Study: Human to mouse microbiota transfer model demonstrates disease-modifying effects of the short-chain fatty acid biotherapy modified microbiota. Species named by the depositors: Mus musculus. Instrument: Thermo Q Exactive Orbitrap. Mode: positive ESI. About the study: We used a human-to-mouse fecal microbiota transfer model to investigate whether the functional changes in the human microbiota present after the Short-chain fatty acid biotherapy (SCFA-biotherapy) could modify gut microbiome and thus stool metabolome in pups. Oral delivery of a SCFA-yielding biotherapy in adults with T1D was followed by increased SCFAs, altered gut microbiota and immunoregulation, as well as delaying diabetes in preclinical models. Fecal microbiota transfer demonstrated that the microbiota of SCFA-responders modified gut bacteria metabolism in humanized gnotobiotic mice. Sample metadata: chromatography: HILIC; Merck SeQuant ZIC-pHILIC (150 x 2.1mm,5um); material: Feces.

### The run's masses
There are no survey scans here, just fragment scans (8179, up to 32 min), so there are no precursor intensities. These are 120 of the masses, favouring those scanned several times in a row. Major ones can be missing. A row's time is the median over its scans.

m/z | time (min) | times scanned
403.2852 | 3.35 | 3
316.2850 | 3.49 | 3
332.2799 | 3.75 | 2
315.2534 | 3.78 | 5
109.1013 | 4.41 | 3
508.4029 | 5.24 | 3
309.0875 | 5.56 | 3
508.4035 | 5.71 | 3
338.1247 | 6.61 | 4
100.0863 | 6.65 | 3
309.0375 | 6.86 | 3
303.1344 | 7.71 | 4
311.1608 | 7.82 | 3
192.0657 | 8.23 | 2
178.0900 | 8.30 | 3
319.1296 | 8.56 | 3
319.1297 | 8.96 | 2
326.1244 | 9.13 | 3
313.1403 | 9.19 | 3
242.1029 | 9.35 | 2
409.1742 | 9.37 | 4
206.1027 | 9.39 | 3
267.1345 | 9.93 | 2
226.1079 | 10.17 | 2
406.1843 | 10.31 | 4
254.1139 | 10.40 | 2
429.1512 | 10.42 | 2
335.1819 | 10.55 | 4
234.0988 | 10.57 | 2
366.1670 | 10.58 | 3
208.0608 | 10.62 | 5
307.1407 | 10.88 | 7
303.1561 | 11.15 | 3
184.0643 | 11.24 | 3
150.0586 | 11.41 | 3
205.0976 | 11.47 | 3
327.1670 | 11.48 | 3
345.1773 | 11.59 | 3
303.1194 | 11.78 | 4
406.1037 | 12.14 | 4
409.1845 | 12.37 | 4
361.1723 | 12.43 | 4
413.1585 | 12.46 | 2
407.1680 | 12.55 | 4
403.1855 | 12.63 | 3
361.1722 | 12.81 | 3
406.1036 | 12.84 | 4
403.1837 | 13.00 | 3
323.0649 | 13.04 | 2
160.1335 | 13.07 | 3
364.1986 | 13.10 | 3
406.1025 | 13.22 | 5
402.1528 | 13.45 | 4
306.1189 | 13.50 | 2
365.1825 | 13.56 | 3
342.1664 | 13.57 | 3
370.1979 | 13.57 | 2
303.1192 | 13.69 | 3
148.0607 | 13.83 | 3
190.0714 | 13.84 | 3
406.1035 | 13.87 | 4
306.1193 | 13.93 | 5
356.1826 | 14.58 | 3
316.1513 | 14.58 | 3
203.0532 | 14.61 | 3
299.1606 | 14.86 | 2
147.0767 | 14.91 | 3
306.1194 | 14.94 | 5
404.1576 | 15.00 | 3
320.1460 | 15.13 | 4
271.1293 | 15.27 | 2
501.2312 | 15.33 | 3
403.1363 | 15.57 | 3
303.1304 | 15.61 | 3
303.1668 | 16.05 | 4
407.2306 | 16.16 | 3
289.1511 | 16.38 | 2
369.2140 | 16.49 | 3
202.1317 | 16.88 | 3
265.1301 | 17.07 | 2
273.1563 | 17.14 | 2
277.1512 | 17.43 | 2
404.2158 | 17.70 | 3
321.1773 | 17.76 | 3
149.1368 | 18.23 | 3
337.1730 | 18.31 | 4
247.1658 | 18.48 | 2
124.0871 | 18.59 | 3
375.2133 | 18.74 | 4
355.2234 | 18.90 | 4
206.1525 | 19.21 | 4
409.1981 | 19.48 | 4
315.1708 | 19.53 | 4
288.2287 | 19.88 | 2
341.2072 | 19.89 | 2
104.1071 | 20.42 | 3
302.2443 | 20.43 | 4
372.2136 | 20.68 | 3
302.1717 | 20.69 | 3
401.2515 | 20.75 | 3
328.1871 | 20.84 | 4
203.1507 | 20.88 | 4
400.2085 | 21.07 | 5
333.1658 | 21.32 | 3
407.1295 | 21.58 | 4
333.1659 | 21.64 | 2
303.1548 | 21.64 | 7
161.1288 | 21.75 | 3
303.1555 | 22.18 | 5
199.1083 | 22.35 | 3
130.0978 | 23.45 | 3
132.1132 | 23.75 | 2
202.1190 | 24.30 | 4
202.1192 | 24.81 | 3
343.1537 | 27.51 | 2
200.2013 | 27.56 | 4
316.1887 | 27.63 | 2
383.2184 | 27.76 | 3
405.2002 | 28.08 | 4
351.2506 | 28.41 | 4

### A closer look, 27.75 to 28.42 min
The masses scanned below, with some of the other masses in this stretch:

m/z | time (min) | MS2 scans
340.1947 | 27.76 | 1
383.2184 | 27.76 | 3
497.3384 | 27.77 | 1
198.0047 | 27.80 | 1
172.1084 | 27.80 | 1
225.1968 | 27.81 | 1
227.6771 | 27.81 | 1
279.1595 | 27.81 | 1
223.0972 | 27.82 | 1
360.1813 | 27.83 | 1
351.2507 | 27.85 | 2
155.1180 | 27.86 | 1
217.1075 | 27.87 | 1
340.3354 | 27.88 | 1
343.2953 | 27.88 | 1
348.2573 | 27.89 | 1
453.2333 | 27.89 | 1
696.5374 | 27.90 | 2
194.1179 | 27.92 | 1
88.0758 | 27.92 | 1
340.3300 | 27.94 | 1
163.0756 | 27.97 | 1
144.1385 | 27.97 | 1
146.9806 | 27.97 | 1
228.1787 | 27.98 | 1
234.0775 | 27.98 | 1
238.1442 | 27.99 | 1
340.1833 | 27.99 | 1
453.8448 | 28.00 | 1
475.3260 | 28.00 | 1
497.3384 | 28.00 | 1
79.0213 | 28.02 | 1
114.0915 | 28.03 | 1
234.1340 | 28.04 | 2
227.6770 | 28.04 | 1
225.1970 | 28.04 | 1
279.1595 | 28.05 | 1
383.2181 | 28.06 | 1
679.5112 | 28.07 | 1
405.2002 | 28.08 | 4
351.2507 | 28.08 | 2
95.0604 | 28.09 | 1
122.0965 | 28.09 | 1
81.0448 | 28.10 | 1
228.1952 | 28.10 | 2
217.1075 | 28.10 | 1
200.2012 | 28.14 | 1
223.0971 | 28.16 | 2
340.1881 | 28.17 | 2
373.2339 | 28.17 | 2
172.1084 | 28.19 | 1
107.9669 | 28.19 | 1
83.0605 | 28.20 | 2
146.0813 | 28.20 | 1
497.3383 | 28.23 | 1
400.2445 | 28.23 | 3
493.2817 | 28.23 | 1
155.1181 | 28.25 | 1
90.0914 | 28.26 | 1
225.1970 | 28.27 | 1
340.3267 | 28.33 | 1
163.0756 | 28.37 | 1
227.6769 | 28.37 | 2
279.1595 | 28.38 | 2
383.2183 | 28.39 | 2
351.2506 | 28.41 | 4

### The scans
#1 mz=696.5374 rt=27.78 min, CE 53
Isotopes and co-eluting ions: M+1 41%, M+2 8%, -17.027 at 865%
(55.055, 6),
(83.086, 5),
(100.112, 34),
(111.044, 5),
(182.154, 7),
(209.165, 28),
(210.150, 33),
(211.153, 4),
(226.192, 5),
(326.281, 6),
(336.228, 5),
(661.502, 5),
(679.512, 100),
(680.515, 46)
Tentatively O=C1CCCCC(=O)NCCCCCCNC(=O)CCCCC(=O)NCCCCCCNC(=O)CCCCC(=O)NCCCCCCN1 or a related isomer (C36H66N6O6, [M+NH4]+).
Chance of each structure for C36H66N6O6 [M+NH4]+: O=C1CCCCC(=O)NCCCCCCNC(=O)CCCCC(=O)NCCCCCCNC(=O)CCCCC(=O)NCCCCCCN1 (0.42) | other (0.58)
Annotated peaks: 679.512 C36H67N6O6+ (NH3 lost) | 661.502 C36H65N6O5+ (H2O + NH3 lost) | 336.228 C18H30N3O3+ | 326.281 C18H36N3O2+ | 226.192 C12H24N3O+ | 210.150 C12H20NO2+ | 209.165 C12H21N2O+ | 182.154 C11H20NO+ | 111.044 C6H7O2+ | 100.112 C6H14N+ | 83.086 C6H11+ | 55.055 C4H7+

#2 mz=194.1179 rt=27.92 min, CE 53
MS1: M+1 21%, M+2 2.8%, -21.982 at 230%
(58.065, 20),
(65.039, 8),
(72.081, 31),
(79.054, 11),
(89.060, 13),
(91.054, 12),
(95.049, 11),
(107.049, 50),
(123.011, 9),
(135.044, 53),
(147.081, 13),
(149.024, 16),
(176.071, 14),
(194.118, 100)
Ion C11H16NO2+, likely [M+H]+ of C11H15NO2; structure open.
Chance of each structure for C11H15NO2 [M+H]+: 3,4-Methylenedioxy-N-methylamphetamine (MDMA), CNC(C)Cc1ccc2c(c1)OCO2 (0.17) | 1,3-Benzodioxolylbutanamine, CCC(N)Cc1ccc2c(c1)OCO2 (0.04) | other (0.79)
Annotated peaks: 194.118 precursor | 147.081 C10H11O+ (CH5NO lost) | 135.044 C8H7O2+ (C3H9N lost) | 107.049 C7H7O+ (C4H9NO lost) | 95.049 C6H7O+ (C5H9NO lost) | 91.054 C7H7+ | 79.054 C6H7+ | 72.081 C4H10N+ | 65.039 C5H5+ | 58.065 C3H8N+

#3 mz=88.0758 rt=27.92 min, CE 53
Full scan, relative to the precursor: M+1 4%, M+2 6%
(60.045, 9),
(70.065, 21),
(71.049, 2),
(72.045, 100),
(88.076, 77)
Ion formula probably C4H10NO+. May be an in-source fragment.
Annotated peaks: 88.076 precursor | 72.045 C3H6NO+ (CH4 lost) | 70.065 C4H8N+ (H2O lost) | 60.045 C2H6NO+ (C2H4 lost)

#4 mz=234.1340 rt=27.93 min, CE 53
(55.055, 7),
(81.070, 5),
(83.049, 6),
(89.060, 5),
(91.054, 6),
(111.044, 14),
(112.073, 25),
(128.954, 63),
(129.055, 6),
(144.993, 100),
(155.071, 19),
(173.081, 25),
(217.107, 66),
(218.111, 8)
Composition C10H20NO5+; not identified further. The spectrum may be mixed.

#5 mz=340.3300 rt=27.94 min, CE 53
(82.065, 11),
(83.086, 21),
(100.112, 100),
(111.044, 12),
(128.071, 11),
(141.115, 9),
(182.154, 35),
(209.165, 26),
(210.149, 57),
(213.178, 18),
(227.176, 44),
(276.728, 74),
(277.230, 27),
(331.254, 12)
Fragments with one fitting formula: 128.071 C6H10NO2+, 111.044 C6H7O2+, 100.112 C6H14N+, 83.086 C6H11+, 82.065 C5H8N+. The spectrum may be mixed.

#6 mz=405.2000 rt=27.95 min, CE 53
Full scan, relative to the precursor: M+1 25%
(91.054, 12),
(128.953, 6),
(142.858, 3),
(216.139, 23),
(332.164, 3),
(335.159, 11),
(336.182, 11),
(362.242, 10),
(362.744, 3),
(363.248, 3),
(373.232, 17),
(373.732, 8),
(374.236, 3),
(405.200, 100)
Composition C19H30N2NaO6+; not identified further. Another ion of the same compound would help confirm this.

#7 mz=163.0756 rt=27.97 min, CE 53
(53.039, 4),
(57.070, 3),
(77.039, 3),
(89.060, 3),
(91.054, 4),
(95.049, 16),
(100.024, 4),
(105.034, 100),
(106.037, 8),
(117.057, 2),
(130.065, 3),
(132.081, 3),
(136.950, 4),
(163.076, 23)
Ion C10H11O2+, likely [M+H]+ of C10H10O2; structure open. Likely class: Benzene and substituted derivatives. The spectrum may be mixed.
Chance of each structure for C10H10O2 [M+H]+: Allyl benzoate, C=CCOC(=O)c1ccccc1 (0.19) | Benzoylacetone, CC(=O)CC(=O)c1ccccc1 (0.19) | cyclopropyl benzoate, O=C(OC1CC1)c1ccccc1 (0.15) | other (0.47)
Annotated peaks: 163.076 precursor | 105.034 C7H5O+ (C3H6O lost) | 95.049 C6H7O+ (C4H4O lost) | 53.039 C4H5+

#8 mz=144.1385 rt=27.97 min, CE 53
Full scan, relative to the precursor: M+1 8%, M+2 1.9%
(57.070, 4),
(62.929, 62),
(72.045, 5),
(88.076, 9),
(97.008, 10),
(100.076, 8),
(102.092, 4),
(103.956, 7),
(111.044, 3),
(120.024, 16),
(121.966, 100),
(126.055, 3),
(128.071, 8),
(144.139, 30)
Composition C8H18NO+; not identified further. Much of the strong signal is not assigned to this ion.

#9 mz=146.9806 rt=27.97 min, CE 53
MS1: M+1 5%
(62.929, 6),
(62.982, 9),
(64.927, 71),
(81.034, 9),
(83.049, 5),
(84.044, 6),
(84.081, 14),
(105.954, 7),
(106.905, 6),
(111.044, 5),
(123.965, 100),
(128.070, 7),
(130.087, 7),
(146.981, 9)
Unknown.

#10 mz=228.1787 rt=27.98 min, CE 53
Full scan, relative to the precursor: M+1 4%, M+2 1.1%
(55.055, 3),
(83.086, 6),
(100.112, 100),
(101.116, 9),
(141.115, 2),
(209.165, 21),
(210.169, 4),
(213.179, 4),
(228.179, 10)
Tentatively 1,8-diazacyclotetradecane-2,7-dione, O=C1CCCCC(=O)NCCCCCCN1 (C12H22N2O2, [M+H]+). The selected precursor is its M+1 isotope peak.

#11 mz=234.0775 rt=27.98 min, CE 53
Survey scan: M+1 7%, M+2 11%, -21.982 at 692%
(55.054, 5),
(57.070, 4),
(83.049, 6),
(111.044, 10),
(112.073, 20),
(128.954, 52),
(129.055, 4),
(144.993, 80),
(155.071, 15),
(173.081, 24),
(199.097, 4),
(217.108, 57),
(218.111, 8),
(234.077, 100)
Ion formula probably C7H17NNaO4S+.

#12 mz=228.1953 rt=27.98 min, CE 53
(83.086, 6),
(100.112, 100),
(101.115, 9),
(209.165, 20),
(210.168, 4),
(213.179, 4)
Fragments with one fitting formula: 100.112 C6H14N+, 83.086 C6H11+. The spectrum may be mixed.

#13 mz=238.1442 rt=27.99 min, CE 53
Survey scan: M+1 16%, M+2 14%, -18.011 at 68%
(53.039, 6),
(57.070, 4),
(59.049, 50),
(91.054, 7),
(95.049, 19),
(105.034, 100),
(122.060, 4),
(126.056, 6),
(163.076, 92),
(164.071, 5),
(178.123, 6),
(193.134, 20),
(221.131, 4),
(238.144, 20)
Composition C13H20NO3+; not identified further. Likely class: Benzene and substituted derivatives.
Annotated peaks: 238.144 precursor | 178.123 C11H16NO+ (C2H4O2 lost) | 164.071 C9H10NO2+ (C4H10O lost) | 163.076 C10H11O2+ (C3H9NO lost) | 126.056 C6H8NO2+ | 122.060 C7H8NO+ | 105.034 C7H5O+ | 95.049 C6H7O+ | 91.054 C7H7+ | 59.049 C3H7O+ | 57.070 C4H9+ | 53.039 C4H5+

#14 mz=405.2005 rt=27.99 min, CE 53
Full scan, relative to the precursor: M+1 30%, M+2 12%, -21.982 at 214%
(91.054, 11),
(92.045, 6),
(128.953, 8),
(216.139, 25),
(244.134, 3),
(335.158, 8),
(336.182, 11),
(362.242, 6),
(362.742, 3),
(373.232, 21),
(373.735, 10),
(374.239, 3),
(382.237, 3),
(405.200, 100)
Composition C19H30N2NaO6+; not identified further. Another ion of the same compound would help confirm this.

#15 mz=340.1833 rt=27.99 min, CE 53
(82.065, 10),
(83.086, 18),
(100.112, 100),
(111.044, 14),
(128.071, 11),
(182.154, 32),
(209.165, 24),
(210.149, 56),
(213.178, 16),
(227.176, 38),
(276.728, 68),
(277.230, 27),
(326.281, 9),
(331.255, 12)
Fragments with one fitting formula: 128.071 C6H10NO2+, 111.044 C6H7O2+, 100.112 C6H14N+, 83.086 C6H11+, 82.065 C5H8N+. The spectrum may be mixed.

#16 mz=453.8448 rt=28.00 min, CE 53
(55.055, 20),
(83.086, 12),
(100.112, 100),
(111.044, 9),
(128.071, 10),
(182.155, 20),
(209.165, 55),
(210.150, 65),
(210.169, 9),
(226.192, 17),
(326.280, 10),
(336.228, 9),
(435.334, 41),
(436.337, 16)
Fragments with one fitting formula: 128.071 C6H10NO2+, 111.044 C6H7O2+, 100.112 C6H14N+, 83.086 C6H11+, 55.055 C4H7+. The spectrum may be mixed.

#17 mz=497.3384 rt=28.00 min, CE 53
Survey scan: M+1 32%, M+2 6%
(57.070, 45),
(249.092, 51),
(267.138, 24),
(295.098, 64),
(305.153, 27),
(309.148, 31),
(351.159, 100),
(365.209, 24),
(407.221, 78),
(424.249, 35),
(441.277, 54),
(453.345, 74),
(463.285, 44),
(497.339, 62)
Neutral losses: C4H8 to 441.277. Fragments with one fitting formula: 57.070 C4H9+.

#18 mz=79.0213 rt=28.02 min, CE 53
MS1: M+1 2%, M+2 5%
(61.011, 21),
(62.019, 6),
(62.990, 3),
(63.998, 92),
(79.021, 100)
Likely Dimethyl sulfoxide, C[S+](C)[O-] or a close isomer (C2H6OS, [M+H]+).
Chance of each structure for C2H6OS [M+H]+: Dimethyl sulfoxide, C[S+](C)[O-] (0.39) | other (0.61)
Annotated peaks: 79.021 precursor | 61.011 C2H5S+ (H2O lost)

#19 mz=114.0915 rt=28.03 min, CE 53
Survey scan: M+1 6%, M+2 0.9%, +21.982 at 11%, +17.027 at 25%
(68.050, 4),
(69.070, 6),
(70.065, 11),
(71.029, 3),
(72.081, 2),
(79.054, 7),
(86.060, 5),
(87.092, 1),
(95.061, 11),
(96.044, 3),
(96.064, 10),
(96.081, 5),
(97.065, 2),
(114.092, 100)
Composition C6H12NO+; not identified further.
Annotated peaks: 114.092 precursor | 96.081 C6H10N+ (H2O lost) | 86.060 C4H8NO+ (C2H4 lost) | 79.054 C6H7+ (H2O + NH3 lost) | 72.081 C4H10N+ (C2H2O lost) | 70.065 C4H8N+ (C2H4O lost) | 69.070 C5H9+ (CH3NO lost) | 68.050 C4H6N+ (C2H6O lost)

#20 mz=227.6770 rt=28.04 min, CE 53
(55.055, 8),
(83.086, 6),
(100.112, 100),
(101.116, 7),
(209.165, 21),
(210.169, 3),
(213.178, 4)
Not annotated. The spectrum may be mixed.

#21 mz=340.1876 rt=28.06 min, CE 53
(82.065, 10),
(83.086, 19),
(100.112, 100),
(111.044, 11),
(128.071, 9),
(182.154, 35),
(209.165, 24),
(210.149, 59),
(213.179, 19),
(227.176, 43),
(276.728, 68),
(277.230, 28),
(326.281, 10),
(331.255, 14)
Fragments with one fitting formula: 128.071 C6H10NO2+, 111.044 C6H7O2+, 100.112 C6H14N+, 83.086 C6H11+, 82.065 C5H8N+. The spectrum may be mixed.

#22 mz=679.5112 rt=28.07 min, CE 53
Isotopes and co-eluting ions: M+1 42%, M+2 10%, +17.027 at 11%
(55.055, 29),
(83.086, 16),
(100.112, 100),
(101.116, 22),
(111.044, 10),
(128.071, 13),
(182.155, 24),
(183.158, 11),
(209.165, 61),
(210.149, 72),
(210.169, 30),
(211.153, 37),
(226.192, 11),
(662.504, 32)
Fragments with one fitting formula: 128.071 C6H10NO2+, 111.044 C6H7O2+, 100.112 C6H14N+, 83.086 C6H11+, 55.055 C4H7+.

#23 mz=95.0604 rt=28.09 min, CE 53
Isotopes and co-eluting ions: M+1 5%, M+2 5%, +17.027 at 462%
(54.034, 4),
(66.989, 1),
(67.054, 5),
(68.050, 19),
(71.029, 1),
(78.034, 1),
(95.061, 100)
Composition C5H7N2+; not identified further.
Annotated peaks: 95.061 precursor | 78.034 C5H4N+ (NH3 lost) | 68.050 C4H6N+ (HCN lost) | 54.034 C3H4N+ (C2H3N lost)

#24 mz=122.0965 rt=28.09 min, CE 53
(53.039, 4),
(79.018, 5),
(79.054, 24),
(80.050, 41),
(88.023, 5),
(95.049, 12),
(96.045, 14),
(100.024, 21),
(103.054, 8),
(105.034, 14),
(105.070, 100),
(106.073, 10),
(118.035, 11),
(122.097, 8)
Ion C8H12N+, likely [M+H]+ of C8H11N; structure open. The spectrum may be mixed.
Chance of each structure for C8H11N [M+H]+: Phenethylamine, NCCc1ccccc1 (0.11) | other (0.89)
Annotated peaks: 122.097 precursor | 105.070 C8H9+ (NH3 lost) | 80.050 C5H6N+ (C3H6 lost) | 79.054 C6H7+ (C2H5N lost) | 53.039 C4H5+ (C4H7N lost)

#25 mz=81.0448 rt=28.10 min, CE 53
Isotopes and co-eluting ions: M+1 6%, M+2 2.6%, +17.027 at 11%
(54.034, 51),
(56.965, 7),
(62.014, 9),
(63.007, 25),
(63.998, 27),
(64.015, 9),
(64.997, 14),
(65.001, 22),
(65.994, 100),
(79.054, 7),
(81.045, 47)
Ion C4H5N2+, likely [M+H]+ of C4H4N2; structure open.

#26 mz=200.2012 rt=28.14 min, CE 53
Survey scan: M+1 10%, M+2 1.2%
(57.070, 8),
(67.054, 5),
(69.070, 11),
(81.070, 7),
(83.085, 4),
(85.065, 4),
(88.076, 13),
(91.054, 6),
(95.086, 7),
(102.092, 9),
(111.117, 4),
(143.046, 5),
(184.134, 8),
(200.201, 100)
Ion C12H26NO+, likely [M+H]+ of C12H25NO; structure open.
Chance of each structure for C12H25NO [M+H]+: Dodecanamide, CCCCCCCCCCCC(N)=O (0.33) | N,N-Dimethyldecanamide, CCCCCCCCCC(=O)N(C)C (0.04) | other (0.63)
Annotated peaks: 200.201 precursor | 111.117 C8H15+ (C4H11NO lost) | 102.092 C5H12NO+ (C7H14 lost) | 95.086 C7H11+ | 88.076 C4H10NO+ | 85.065 C5H9O+ | 83.085 C6H11+ | 81.070 C6H9+ | 69.070 C5H9+ | 67.054 C5H7+ | 57.070 C4H9+

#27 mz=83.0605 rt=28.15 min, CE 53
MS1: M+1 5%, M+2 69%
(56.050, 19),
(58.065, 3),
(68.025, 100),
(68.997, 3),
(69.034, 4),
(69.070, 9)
Ion C4H7N2+, likely [M+H]+ of C4H6N2; structure open. Much of the strong signal is not assigned to this ion.

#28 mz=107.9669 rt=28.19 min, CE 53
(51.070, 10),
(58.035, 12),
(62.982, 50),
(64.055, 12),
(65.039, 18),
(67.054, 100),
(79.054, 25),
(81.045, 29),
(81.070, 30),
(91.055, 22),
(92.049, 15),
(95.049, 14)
Unknown.

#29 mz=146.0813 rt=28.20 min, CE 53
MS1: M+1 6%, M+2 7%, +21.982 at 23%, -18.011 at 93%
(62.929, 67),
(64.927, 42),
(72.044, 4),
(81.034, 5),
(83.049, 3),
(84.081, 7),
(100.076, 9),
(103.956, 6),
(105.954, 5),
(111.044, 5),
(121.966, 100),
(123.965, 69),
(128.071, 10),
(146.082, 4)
Ion formula probably C6H12NO3+. This spectrum alone may not be enough to confirm it. Much of the strong signal is not assigned to this ion.

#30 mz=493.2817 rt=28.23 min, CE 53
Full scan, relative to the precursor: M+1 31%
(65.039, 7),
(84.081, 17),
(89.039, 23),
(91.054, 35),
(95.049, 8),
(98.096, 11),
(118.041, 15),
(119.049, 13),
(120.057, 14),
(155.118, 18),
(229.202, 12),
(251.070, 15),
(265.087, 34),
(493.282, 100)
Ion C28H37N4O4+, likely [M+H]+ of C28H36N4O4; structure open.
Chance of each structure for C28H36N4O4 [M+H]+: O=C1C2c3cc(ccc3OC2c2ccc(O)cc2)C2CC(O)=NCCCN1CCCCNCCCN2 (0.10) | O=C1CC2NCCCNCCCCN(CCCN1)C(=O)C=Cc1ccc(O)c(c1)Oc1ccc2cc1 (0.04) | other (0.86)
Annotated peaks: 493.282 precursor | 265.087 C17H13O3+ | 251.070 C16H11O3+ | 229.202 C11H25N4O+ | 155.118 C8H15N2O+ | 120.057 C8H8O+• | 119.049 C8H7O+ | 118.041 C8H6O+• | 98.096 C6H12N+ | 95.049 C6H7O+ | 91.054 C7H7+ | 89.039 C7H5+ | 84.081 C5H10N+ | 65.039 C5H5+

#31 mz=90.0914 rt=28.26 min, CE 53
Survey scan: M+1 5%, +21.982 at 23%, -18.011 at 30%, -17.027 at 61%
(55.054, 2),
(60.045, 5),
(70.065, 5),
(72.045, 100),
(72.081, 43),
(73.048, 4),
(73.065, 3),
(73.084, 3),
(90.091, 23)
Ion formula probably C4H12NO+. This spectrum alone may not be enough to confirm it. Much of the strong signal is not assigned to this ion.

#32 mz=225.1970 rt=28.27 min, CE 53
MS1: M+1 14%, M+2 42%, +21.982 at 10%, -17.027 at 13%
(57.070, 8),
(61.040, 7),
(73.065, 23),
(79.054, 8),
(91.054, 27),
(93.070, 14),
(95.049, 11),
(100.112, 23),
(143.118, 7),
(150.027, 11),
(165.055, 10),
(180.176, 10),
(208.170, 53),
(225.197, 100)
Formula only (level 4): C13H24N2O, [M+H]+.
Annotated peaks: 225.197 precursor | 208.170 C13H22NO+ (NH3 lost) | 180.176 C12H22N+ (CH3NO lost) | 143.118 C7H15N2O+ (C6H10 lost) | 100.112 C6H14N+ | 95.049 C6H7O+ | 93.070 C7H9+ | 91.054 C7H7+ | 79.054 C6H7+ | 73.065 C4H9O+ | 57.070 C4H9+

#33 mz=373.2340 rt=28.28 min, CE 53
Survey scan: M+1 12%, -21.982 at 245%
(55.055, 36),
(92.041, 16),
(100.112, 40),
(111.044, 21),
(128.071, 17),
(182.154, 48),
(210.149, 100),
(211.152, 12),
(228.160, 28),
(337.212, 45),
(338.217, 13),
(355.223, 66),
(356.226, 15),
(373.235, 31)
Ion C18H33N2O6+, likely [M+H]+ of C18H32N2O6; structure open.
Chance of each structure for C18H32N2O6 [M+H]+: O=C(O)CCCCC(=O)NCCCCCCNC(=O)CCCCC(=O)O (0.61) | other (0.39)
Annotated peaks: 373.235 precursor | 355.223 C18H31N2O5+ (H2O lost) | 337.212 C18H29N2O4+ (2 H2O lost) | 228.160 C12H22NO3+ | 210.149 C12H20NO2+ | 182.154 C11H20NO+ | 128.071 C6H10NO2+ | 111.044 C6H7O2+ | 100.112 C6H14N+ | 55.055 C4H7+

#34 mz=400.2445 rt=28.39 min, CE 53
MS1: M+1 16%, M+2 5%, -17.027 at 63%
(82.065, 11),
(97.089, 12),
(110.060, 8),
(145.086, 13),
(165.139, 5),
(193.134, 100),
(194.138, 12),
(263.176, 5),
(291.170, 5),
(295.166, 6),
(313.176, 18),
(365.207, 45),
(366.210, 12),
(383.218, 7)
Ion C19H34N3O6+, likely [M+NH4]+ of C19H30N2O6; structure open.
Annotated peaks: 383.218 C19H31N2O6+ (NH3 lost) | 365.207 C19H29N2O5+ (H2O + NH3 lost) | 313.176 C15H25N2O5+ (C4H9NO lost) | 295.166 C15H23N2O4+ | 291.170 C16H23N2O3+ | 263.176 C15H23N2O2+ | 193.134 C11H17N2O+ | 165.139 C10H17N2+ | 145.086 C7H13O3+ | 110.060 C6H8NO+ | 82.065 C5H8N+

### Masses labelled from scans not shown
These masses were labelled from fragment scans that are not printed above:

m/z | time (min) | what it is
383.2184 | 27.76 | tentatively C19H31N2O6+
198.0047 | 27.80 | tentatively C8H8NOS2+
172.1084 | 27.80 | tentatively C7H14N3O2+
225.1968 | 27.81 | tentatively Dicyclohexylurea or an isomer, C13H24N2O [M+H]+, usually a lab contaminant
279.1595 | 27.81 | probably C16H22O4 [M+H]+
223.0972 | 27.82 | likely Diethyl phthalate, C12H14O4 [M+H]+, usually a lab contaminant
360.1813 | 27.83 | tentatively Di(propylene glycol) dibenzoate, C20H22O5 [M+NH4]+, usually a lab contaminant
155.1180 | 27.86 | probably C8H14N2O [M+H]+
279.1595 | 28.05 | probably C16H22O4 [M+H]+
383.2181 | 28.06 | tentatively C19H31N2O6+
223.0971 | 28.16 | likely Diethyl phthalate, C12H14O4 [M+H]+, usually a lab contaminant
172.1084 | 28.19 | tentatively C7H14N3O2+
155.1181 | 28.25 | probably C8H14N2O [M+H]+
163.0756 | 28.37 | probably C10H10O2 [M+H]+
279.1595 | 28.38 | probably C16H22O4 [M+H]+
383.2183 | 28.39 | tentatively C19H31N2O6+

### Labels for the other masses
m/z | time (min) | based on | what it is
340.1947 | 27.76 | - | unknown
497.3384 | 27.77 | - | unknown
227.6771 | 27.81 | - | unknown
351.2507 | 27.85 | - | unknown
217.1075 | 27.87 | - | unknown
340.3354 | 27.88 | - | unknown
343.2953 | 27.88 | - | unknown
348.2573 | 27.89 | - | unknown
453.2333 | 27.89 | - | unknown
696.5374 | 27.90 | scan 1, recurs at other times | tentatively O=C1CCCCC(=O)NCCCCCCNC(=O)CCCCC(=O)NCCCCCCNC(=O)CCCCC(=O)NCCCCCCN1 or an isomer, C36H66N6O6 [M+NH4]+, usually a lab contaminant (perhaps background, or a peak's tail)
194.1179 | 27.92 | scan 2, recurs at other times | probably C11H15NO2 [M+H]+ (perhaps background, or a peak's tail)
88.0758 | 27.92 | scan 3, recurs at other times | tentatively C4H10NO+ (perhaps background, or a peak's tail)
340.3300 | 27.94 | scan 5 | unknown
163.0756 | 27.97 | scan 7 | probably C10H10O2 [M+H]+ (the spectrum may be mixed)
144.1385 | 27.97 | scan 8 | probably C8H18NO+ (the spectrum may be mixed)
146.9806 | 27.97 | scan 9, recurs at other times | unknown (perhaps background, or a peak's tail)
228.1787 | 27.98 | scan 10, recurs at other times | perhaps an isotope peak of C12H23N2O2+ (perhaps background, or a peak's tail)
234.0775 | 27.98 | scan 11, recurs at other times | tentatively C7H17NNaO4S+ (perhaps background, or a peak's tail)
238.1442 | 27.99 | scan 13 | C13H20NO3+
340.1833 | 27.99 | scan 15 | unknown
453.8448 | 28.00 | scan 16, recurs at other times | unknown (perhaps background, or a peak's tail)
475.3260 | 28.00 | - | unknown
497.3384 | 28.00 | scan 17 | unknown
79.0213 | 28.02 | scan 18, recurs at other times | likely Dimethyl sulfoxide or an isomer, C2H6OS [M+H]+, usually a lab contaminant (perhaps background, or a peak's tail)
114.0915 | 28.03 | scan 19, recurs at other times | C6H12NO+ (perhaps background, or a peak's tail)
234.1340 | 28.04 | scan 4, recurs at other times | probably C10H20NO5+ (the spectrum may be mixed) (perhaps background, or a peak's tail)
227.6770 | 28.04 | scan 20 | unknown
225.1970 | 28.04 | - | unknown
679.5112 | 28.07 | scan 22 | unknown
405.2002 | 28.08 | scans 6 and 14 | probably C19H30N2NaO6+
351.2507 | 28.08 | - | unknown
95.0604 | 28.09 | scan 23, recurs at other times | C5H7N2+ (perhaps background, or a peak's tail)
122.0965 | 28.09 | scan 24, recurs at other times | probably C8H11N [M+H]+ (the spectrum may be mixed) (perhaps background, or a peak's tail)
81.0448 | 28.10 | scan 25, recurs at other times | probably C4H4N2 [M+H]+ (perhaps background, or a peak's tail)
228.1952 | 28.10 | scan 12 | unknown
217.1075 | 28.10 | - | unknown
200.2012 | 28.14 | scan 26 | probably C12H25NO [M+H]+
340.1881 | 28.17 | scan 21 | unknown
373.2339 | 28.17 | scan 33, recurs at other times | probably C18H32N2O6 [M+H]+ (perhaps background, or a peak's tail)
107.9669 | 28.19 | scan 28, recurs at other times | unknown (perhaps background, or a peak's tail)
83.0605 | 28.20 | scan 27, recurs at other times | probably C4H6N2 [M+H]+ (the spectrum may be mixed) (perhaps background, or a peak's tail)
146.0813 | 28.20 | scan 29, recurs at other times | tentatively C6H12NO3+ (the spectrum may be mixed) (perhaps background, or a peak's tail)
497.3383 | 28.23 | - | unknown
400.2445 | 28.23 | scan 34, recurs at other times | probably C19H30N2O6 [M+NH4]+ (perhaps background, or a peak's tail)
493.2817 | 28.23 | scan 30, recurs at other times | probably C28H36N4O4 [M+H]+ (perhaps background, or a peak's tail)
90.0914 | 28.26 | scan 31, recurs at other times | tentatively C4H12NO+ (the spectrum may be mixed) (perhaps background, or a peak's tail)
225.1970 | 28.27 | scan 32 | probably C13H24N2O [M+H]+
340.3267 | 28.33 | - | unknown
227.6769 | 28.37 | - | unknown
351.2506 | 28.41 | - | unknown